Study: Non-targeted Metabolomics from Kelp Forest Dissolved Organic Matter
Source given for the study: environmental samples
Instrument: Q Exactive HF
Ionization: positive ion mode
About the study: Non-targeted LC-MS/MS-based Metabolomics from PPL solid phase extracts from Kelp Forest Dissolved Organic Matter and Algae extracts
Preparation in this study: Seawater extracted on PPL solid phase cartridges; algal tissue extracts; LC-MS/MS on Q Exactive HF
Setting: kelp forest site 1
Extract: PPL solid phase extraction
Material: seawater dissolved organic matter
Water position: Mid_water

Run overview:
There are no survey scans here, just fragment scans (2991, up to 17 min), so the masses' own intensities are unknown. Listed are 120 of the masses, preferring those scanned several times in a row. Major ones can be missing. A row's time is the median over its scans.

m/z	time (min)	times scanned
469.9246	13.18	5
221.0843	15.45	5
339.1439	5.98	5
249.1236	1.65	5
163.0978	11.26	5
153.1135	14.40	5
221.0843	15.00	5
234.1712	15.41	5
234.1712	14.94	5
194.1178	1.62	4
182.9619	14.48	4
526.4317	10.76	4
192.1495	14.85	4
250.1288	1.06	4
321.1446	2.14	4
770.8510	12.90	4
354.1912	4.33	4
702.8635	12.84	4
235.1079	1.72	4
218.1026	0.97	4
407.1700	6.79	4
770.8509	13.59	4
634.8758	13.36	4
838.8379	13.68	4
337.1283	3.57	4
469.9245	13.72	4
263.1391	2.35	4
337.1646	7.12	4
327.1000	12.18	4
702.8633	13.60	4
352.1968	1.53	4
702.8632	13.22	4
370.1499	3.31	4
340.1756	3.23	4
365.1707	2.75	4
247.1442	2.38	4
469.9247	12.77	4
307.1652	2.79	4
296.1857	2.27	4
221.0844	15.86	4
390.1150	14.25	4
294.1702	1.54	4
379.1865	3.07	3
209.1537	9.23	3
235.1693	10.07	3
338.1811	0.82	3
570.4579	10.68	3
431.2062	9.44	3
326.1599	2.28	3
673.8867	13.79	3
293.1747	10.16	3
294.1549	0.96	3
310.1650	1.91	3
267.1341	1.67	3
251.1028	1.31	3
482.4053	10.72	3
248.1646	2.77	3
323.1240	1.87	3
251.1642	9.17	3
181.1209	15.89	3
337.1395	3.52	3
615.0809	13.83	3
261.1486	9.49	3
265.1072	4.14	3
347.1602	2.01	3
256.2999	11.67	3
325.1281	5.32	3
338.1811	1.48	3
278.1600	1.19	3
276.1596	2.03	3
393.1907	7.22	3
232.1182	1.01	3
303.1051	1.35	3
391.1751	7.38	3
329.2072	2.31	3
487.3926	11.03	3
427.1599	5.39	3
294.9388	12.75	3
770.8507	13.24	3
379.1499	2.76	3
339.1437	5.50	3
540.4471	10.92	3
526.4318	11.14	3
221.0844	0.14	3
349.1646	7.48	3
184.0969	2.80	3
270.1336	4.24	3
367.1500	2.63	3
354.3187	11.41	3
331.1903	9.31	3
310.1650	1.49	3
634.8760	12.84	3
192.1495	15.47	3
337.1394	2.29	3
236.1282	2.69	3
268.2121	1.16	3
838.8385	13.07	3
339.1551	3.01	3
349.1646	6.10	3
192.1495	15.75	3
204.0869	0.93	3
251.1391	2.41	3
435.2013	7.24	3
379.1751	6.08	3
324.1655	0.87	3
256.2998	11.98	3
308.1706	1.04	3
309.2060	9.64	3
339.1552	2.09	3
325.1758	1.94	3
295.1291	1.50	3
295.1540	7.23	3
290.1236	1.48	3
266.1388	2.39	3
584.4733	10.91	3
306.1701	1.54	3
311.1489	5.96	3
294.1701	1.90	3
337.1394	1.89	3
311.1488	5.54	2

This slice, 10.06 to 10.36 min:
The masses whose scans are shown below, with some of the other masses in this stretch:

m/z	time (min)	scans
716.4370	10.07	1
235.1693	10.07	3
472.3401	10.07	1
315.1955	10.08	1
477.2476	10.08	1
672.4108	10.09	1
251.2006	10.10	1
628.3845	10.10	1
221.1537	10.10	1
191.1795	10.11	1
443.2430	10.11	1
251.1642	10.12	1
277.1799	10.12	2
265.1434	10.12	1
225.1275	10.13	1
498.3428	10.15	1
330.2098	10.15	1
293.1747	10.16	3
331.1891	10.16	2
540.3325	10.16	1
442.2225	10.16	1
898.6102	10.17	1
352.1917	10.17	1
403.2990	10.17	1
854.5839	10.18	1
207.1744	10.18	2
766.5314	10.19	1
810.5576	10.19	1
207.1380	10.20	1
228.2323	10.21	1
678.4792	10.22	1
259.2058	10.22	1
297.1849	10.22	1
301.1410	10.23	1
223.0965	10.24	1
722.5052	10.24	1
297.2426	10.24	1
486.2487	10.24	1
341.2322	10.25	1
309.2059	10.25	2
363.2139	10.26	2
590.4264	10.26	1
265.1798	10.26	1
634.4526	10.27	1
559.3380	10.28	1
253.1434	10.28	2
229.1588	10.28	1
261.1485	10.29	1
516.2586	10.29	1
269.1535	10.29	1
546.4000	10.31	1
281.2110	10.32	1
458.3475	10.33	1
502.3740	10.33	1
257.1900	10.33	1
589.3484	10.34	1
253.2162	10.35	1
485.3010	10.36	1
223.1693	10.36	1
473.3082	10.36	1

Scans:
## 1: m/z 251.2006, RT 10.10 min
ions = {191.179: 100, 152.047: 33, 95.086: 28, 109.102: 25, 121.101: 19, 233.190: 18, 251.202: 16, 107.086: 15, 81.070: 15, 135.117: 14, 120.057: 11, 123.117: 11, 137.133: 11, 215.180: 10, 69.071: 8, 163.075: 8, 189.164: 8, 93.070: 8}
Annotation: Fragments: 233.190 C16H25O+, 191.179 C14H23+, 121.101 C9H13+, 109.102 C8H13+, 107.086 C8H11+, 95.086 C7H11+. C16H27O2+; most likely C16H26O2 as [M+H]+. No structure assigned.
Possible structures for C16H26O2 [M+H]+ (probability):
- 0.25 Sclareolide, CC1(C)CCCC2(C)C1CCC1(C)OC(=O)CC12
- 0.07 CC1CCC2C(C)(C)CCCC23CC(=O)OC13C
- 0.04 CC1CCC2=C(CCCC2(C)C)C1(C)CC(=O)O
- 0.03 CC1(C)CCCC2(C)C3CCC(=O)OC3CCC12
- 0.61 not listed

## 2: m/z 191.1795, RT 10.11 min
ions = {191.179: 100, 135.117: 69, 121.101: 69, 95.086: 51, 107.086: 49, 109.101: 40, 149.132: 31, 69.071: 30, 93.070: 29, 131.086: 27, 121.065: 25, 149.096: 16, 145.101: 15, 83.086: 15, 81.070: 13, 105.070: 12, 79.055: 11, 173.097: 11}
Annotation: Peaks explained: 135.117 C10H15+, 121.101 C9H13+. Ion formula C14H23+; adduct and structure open.

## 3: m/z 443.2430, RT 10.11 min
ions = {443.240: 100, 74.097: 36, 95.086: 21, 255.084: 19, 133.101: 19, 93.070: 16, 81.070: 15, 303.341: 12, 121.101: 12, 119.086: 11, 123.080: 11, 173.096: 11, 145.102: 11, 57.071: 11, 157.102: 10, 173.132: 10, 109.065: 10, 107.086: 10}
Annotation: By mass alone: 133.101 C10H13+, 95.086 C7H11+, 93.070 C7H9+, 81.070 C6H9+, 74.097 C4H12N+.

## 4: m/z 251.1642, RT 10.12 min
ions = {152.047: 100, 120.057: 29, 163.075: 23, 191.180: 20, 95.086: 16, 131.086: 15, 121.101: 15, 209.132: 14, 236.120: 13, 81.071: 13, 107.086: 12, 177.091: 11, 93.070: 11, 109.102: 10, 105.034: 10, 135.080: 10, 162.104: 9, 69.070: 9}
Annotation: Fragments: 163.075 C10H11O2+, 95.086 C7H11+. C15H23O3+; most likely C15H22O3 as [M+H]+. No structure assigned.
Possible structures for C15H22O3 [M+H]+ (probability):
- 0.12 Octylparaben, CCCCCCCCOC(=O)c1ccc(O)cc1
- 0.88 not listed

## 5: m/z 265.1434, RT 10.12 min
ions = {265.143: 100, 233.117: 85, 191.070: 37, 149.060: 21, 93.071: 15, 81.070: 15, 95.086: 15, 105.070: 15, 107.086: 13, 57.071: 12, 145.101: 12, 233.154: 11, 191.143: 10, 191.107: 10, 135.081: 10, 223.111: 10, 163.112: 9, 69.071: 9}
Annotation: Peaks explained: 233.117 C14H17O3+, 191.070 C11H11O3+, 149.060 C9H9O2+, 95.086 C7H11+, 93.071 C7H9+, 81.070 C6H9+. C15H21O4+; most likely C15H20O4 as [M+H]+. No structure assigned.

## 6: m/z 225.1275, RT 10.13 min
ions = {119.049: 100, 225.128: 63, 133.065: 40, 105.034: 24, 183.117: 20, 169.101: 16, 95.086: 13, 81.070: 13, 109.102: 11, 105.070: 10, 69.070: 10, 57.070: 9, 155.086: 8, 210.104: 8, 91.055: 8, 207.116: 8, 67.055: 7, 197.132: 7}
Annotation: Ion formula C16H17O+; adduct and structure open.

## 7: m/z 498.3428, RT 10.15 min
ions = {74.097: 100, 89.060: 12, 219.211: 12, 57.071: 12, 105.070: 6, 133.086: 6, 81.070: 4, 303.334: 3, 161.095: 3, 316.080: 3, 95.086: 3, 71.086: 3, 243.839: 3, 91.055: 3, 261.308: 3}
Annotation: Ranked ion formulas (unconfirmed): C27H48NO7+, score 0.81. Under C27H48NO7+: fragments: 219.211 C16H27+, 74.097 C4H12N+, 57.071 C4H9+.

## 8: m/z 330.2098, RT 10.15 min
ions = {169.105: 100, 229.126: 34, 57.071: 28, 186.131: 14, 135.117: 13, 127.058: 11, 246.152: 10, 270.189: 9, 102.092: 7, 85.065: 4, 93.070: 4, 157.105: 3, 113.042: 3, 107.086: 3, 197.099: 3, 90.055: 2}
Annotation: Fragment formulas: 229.126 C12H21O2S+, 186.131 C10H20NS+, 169.105 C10H17S+, 57.071 C4H9+. C17H32NO3S+; most likely C17H31NO3S as [M+H]+. No structure assigned. Likely class: Carboxylic acids and derivatives.

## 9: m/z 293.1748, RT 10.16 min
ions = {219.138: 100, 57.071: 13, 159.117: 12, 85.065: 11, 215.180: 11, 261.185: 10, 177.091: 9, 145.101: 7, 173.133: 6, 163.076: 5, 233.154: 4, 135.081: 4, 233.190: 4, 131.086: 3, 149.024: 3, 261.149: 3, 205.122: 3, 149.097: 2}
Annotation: Peaks explained: 219.138 C14H19O2+, 159.117 C12H15+, 57.071 C4H9+. Ion formula C17H25O4+; adduct and structure open.

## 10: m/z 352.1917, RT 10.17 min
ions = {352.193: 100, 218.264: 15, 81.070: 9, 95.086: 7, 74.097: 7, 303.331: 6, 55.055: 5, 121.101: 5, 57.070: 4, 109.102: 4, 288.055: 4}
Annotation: Appears at about the same time as scan 8, and together they fit one molecule, C17H31NO3S, as [M+H]+ there and [M+Na]+ here. So this ion is probably C17H31NNaO3S+.

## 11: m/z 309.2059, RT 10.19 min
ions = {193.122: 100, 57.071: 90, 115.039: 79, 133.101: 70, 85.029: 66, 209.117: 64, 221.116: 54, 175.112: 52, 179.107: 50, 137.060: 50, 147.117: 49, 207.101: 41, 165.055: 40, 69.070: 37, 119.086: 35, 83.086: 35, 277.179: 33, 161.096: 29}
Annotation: Assigned product ions: 193.122 C12H17O2+, 133.101 C10H13+, 115.039 C5H7O3+, 57.071 C4H9+. Ion formula C18H29O4+; adduct and structure open.

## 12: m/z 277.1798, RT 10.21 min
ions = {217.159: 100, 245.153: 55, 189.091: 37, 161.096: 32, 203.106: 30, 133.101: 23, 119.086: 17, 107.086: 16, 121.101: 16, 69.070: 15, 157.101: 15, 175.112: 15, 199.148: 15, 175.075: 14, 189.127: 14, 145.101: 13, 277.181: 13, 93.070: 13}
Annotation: Ion formula C17H25O3+; adduct and structure open.

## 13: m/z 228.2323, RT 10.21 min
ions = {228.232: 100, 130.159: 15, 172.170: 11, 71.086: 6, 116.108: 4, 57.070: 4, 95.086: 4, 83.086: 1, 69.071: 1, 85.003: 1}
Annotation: Peaks explained: 172.170 C10H22NO+, 130.159 C8H20N+. C14H30NO+; most likely C14H29NO as [M+H]+. No structure assigned.

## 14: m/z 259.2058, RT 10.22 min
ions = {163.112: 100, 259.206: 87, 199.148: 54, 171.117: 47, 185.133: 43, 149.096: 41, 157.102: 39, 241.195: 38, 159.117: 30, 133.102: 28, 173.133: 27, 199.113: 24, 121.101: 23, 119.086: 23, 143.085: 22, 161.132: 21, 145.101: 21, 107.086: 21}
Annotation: Assigned product ions: 199.148 C15H19+, 171.117 C13H15+, 163.112 C11H15O+. Ion formula C18H27O+; adduct and structure open.

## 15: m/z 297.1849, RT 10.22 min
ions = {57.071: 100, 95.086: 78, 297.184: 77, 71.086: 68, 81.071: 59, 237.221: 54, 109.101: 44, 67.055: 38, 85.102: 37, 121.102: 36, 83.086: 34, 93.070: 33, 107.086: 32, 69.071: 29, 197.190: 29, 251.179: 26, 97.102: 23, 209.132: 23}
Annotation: Fragment formulas: 109.101 C8H13+, 95.086 C7H11+, 81.071 C6H9+, 71.086 C5H11+, 67.055 C5H7+, 57.071 C4H9+. Ion formula C20H25O2+; adduct and structure open.

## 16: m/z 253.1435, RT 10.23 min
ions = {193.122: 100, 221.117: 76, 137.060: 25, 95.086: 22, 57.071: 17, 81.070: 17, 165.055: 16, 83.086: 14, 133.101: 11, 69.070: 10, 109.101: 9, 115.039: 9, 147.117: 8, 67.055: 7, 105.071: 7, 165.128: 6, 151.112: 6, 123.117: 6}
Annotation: Fragment formulas: 221.117 C13H17O3+, 193.122 C12H17O2+. Ion formula C14H21O4+; adduct and structure open. Possibly formed in the source.

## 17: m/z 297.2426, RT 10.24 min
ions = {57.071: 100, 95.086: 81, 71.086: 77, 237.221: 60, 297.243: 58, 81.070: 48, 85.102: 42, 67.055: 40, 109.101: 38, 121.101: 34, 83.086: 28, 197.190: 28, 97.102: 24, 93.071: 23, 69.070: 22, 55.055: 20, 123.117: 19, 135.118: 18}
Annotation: Assigned product ions: 237.221 C16H29O+, 95.086 C7H11+, 71.086 C5H11+, 57.071 C4H9+. Ion formula C18H33O3+; adduct and structure open.

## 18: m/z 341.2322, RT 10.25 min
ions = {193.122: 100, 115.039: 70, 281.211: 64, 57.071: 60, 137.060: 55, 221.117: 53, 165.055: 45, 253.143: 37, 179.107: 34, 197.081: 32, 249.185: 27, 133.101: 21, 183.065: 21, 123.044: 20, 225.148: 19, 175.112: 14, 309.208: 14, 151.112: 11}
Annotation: C19H33O5+; most likely C19H32O5 as [M+H]+. No structure assigned.

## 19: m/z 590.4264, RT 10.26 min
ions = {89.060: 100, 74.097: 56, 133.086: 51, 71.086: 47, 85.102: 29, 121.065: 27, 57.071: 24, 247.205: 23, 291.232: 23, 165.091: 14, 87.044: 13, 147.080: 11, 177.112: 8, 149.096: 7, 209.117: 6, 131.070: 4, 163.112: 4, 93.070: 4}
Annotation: Peaks explained: 85.102 C6H13+, 71.086 C5H11+. Ion formula C31H60NO9+; adduct and structure open. Likely class: Phenol ethers.

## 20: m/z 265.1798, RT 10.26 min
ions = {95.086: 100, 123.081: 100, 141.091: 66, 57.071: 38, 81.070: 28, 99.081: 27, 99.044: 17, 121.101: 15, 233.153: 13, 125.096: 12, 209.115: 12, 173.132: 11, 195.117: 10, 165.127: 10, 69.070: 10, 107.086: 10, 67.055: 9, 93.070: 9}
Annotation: Ion formula C16H25O3+; adduct and structure open. Possibly formed in the source.

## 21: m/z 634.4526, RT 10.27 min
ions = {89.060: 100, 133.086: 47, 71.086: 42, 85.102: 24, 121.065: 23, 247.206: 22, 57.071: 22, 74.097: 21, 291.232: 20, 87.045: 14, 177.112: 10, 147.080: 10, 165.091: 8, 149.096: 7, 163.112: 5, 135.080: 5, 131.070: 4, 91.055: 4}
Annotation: Assigned product ions: 133.086 C6H13O3+, 89.060 C4H9O2+, 85.102 C6H13+, 71.086 C5H11+. Ion formula C33H64NO10+; adduct and structure open.

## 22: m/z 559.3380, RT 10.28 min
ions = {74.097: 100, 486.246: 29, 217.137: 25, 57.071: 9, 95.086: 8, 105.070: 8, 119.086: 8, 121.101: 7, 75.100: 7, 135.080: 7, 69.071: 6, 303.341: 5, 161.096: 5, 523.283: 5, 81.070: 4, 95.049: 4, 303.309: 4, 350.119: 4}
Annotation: Ranked ion formulas (unconfirmed): C31H47N2O7+, score 0.22. By mass alone: 119.086 C9H11+, 105.070 C8H9+, 95.086 C7H11+, 74.097 C4H12N+, 57.071 C4H9+.

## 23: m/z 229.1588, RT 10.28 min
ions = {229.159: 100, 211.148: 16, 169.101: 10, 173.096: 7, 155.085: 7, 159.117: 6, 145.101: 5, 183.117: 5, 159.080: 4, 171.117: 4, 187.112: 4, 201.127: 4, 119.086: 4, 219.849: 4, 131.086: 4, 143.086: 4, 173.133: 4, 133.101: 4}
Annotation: Ion formula C16H21O+; adduct and structure open.

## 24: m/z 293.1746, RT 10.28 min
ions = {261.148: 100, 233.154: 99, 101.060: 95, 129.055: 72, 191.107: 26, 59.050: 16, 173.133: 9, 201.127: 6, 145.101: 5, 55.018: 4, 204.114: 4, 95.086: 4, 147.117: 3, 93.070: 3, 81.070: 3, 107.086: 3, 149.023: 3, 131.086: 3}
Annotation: Fragment formulas: 261.148 C16H21O3+, 233.154 C15H21O2+. C17H25O4+; most likely C17H24O4 as [M+H]+. No structure assigned.
Possible structures for C17H24O4 [M+H]+ (probability):
- 0.11 COC(=O)CCCC(=O)c1cc(C(C)C)c(OC)cc1C
- 0.06 methyl 5-(4-ethoxy-2,3,6-trimethylphenyl)-5-oxopentanoate, CCOc1cc(C)c(C(=O)CCCC(=O)OC)c(C)c1C
- 0.83 not listed

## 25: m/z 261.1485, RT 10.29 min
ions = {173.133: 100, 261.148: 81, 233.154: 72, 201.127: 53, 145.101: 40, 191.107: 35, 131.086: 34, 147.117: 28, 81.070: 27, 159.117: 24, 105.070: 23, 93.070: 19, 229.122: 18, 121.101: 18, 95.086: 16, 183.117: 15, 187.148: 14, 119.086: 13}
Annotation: Assigned product ions: 233.154 C15H21O2+, 173.133 C13H17+. Ion formula C16H21O3+; adduct and structure open. Likely class: Prenol lipids.

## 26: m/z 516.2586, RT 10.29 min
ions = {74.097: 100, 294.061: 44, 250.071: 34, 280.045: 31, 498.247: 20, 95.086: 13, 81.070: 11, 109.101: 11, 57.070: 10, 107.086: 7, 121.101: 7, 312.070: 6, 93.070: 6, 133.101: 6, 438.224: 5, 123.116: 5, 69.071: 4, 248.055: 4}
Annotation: By mass alone: 109.101 C8H13+, 95.086 C7H11+, 81.070 C6H9+, 74.097 C4H12N+, 57.070 C4H9+.

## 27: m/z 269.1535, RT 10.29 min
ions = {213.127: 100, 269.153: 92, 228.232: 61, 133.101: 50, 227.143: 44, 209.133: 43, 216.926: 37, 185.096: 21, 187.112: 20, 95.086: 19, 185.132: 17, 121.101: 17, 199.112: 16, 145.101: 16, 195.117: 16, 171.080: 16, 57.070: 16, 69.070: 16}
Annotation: Assigned ions: 227.143 C16H19O+, 213.127 C15H17O+, 133.101 C10H13+. Ion formula C18H21O2+; adduct and structure open.

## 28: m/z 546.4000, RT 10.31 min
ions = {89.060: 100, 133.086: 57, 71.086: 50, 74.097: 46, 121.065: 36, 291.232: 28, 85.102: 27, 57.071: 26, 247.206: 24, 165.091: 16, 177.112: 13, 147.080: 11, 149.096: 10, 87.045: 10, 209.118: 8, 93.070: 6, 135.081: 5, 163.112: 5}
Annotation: Assigned product ions: 121.065 C8H9O+, 71.086 C5H11+. Ion formula C29H56NO8+; adduct and structure open. Likely class: Phenol ethers.

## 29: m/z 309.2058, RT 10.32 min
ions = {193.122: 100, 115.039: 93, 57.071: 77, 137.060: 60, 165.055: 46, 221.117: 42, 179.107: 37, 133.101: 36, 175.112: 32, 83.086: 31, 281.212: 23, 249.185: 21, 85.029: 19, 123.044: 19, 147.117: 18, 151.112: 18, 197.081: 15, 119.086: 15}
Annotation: Ion formula C18H29O4+; adduct and structure open.

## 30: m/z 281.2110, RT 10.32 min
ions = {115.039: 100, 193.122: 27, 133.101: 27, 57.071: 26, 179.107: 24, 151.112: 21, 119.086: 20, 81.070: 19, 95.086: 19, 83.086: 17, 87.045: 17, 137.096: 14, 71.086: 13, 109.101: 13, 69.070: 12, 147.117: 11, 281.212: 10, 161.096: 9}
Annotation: Fragments: 193.122 C12H17O2+, 179.107 C11H15O2+, 151.112 C10H15O+, 133.101 C10H13+, 115.039 C5H7O3+, 57.071 C4H9+. Ion formula C17H29O3+; adduct and structure open.

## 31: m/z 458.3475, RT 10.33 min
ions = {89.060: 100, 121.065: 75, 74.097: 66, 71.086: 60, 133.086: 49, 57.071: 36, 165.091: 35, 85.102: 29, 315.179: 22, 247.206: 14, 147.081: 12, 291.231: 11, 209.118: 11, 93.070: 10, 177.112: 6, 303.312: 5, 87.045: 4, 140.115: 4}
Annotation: Assigned product ions: 121.065 C8H9O+, 71.086 C5H11+, 57.071 C4H9+. Ion formula C25H48NO6+; adduct and structure open. Likely class: Benzene and substituted derivatives.

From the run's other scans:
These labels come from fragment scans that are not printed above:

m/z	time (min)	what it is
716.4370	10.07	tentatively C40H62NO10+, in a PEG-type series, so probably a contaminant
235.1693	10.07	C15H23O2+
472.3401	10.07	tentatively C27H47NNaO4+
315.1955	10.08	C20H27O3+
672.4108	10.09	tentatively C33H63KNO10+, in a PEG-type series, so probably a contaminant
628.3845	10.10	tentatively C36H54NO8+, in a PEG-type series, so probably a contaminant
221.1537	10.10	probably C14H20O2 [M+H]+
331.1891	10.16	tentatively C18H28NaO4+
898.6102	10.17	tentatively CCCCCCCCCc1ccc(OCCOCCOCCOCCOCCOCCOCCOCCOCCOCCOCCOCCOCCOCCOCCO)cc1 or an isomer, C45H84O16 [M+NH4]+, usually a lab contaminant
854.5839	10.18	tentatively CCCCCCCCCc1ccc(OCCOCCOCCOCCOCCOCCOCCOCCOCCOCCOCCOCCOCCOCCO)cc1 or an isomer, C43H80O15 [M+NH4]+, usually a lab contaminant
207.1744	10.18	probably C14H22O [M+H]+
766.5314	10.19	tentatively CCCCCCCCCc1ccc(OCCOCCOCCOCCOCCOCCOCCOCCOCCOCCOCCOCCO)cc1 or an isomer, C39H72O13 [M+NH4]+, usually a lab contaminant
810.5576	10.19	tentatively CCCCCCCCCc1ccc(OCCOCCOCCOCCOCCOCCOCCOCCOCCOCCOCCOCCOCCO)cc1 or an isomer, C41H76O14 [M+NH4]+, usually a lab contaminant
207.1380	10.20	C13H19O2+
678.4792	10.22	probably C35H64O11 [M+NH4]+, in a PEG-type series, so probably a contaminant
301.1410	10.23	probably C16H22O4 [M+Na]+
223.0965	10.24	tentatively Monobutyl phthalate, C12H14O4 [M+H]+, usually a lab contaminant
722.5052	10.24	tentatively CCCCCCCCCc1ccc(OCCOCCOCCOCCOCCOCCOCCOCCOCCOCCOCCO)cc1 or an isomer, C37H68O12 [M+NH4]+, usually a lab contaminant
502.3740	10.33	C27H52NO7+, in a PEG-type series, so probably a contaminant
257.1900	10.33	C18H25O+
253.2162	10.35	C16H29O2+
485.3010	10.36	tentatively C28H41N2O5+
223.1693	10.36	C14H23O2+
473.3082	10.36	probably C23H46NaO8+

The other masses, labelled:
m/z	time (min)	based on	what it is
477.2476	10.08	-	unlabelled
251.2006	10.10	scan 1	probably C16H26O2 [M+H]+
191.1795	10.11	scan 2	C14H23+
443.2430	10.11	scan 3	unlabelled
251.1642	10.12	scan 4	probably C15H22O3 [M+H]+
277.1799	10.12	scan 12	C17H25O3+
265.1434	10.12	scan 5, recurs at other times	probably C15H20O4 [M+H]+ (perhaps background, or a peak's tail)
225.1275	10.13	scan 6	C16H17O+
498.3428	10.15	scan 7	unlabelled
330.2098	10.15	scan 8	probably C17H31NO3S [M+H]+
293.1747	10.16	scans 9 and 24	probably C17H24O4 [M+H]+
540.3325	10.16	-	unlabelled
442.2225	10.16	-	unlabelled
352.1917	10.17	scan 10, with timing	probably [M+Na]+ of the molecule that gives 330.2098 (C17H31NO3S)
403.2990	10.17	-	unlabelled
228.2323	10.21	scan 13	probably C14H29NO [M+H]+
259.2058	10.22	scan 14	C18H27O+
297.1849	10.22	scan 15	C20H25O2+
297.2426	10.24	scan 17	C18H33O3+
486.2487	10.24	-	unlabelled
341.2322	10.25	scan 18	probably C19H32O5 [M+H]+
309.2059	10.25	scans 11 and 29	C18H29O4+
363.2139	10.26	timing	probably [M+Na]+ of the molecule that gives 341.2322 (C19H32O5)
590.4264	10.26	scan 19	C31H60NO9+, in a PEG-type series, so probably a contaminant
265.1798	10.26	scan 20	C16H25O3+
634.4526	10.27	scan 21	C33H64NO10+, in a PEG-type series, so probably a contaminant
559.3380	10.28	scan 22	unlabelled
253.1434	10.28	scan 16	C14H21O4+
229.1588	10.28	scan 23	C16H21O+
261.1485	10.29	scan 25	C16H21O3+
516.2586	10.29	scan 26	unlabelled
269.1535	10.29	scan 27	C18H21O2+
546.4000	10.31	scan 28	C29H56NO8+, in a PEG-type series, so probably a contaminant
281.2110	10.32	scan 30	C17H29O3+
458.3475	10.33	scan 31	C25H48NO6+, in a PEG-type series, so probably a contaminant
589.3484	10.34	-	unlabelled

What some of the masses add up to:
- At 10.15 min, 2 masses probably come from one molecule, C17H31NO3S: 330.2098 [M+H]+ and 352.1917 [M+Na]+.
- At 10.25 min, 2 masses probably come from one molecule, C19H32O5: 341.2322 [M+H]+ and 363.2139 [M+Na]+.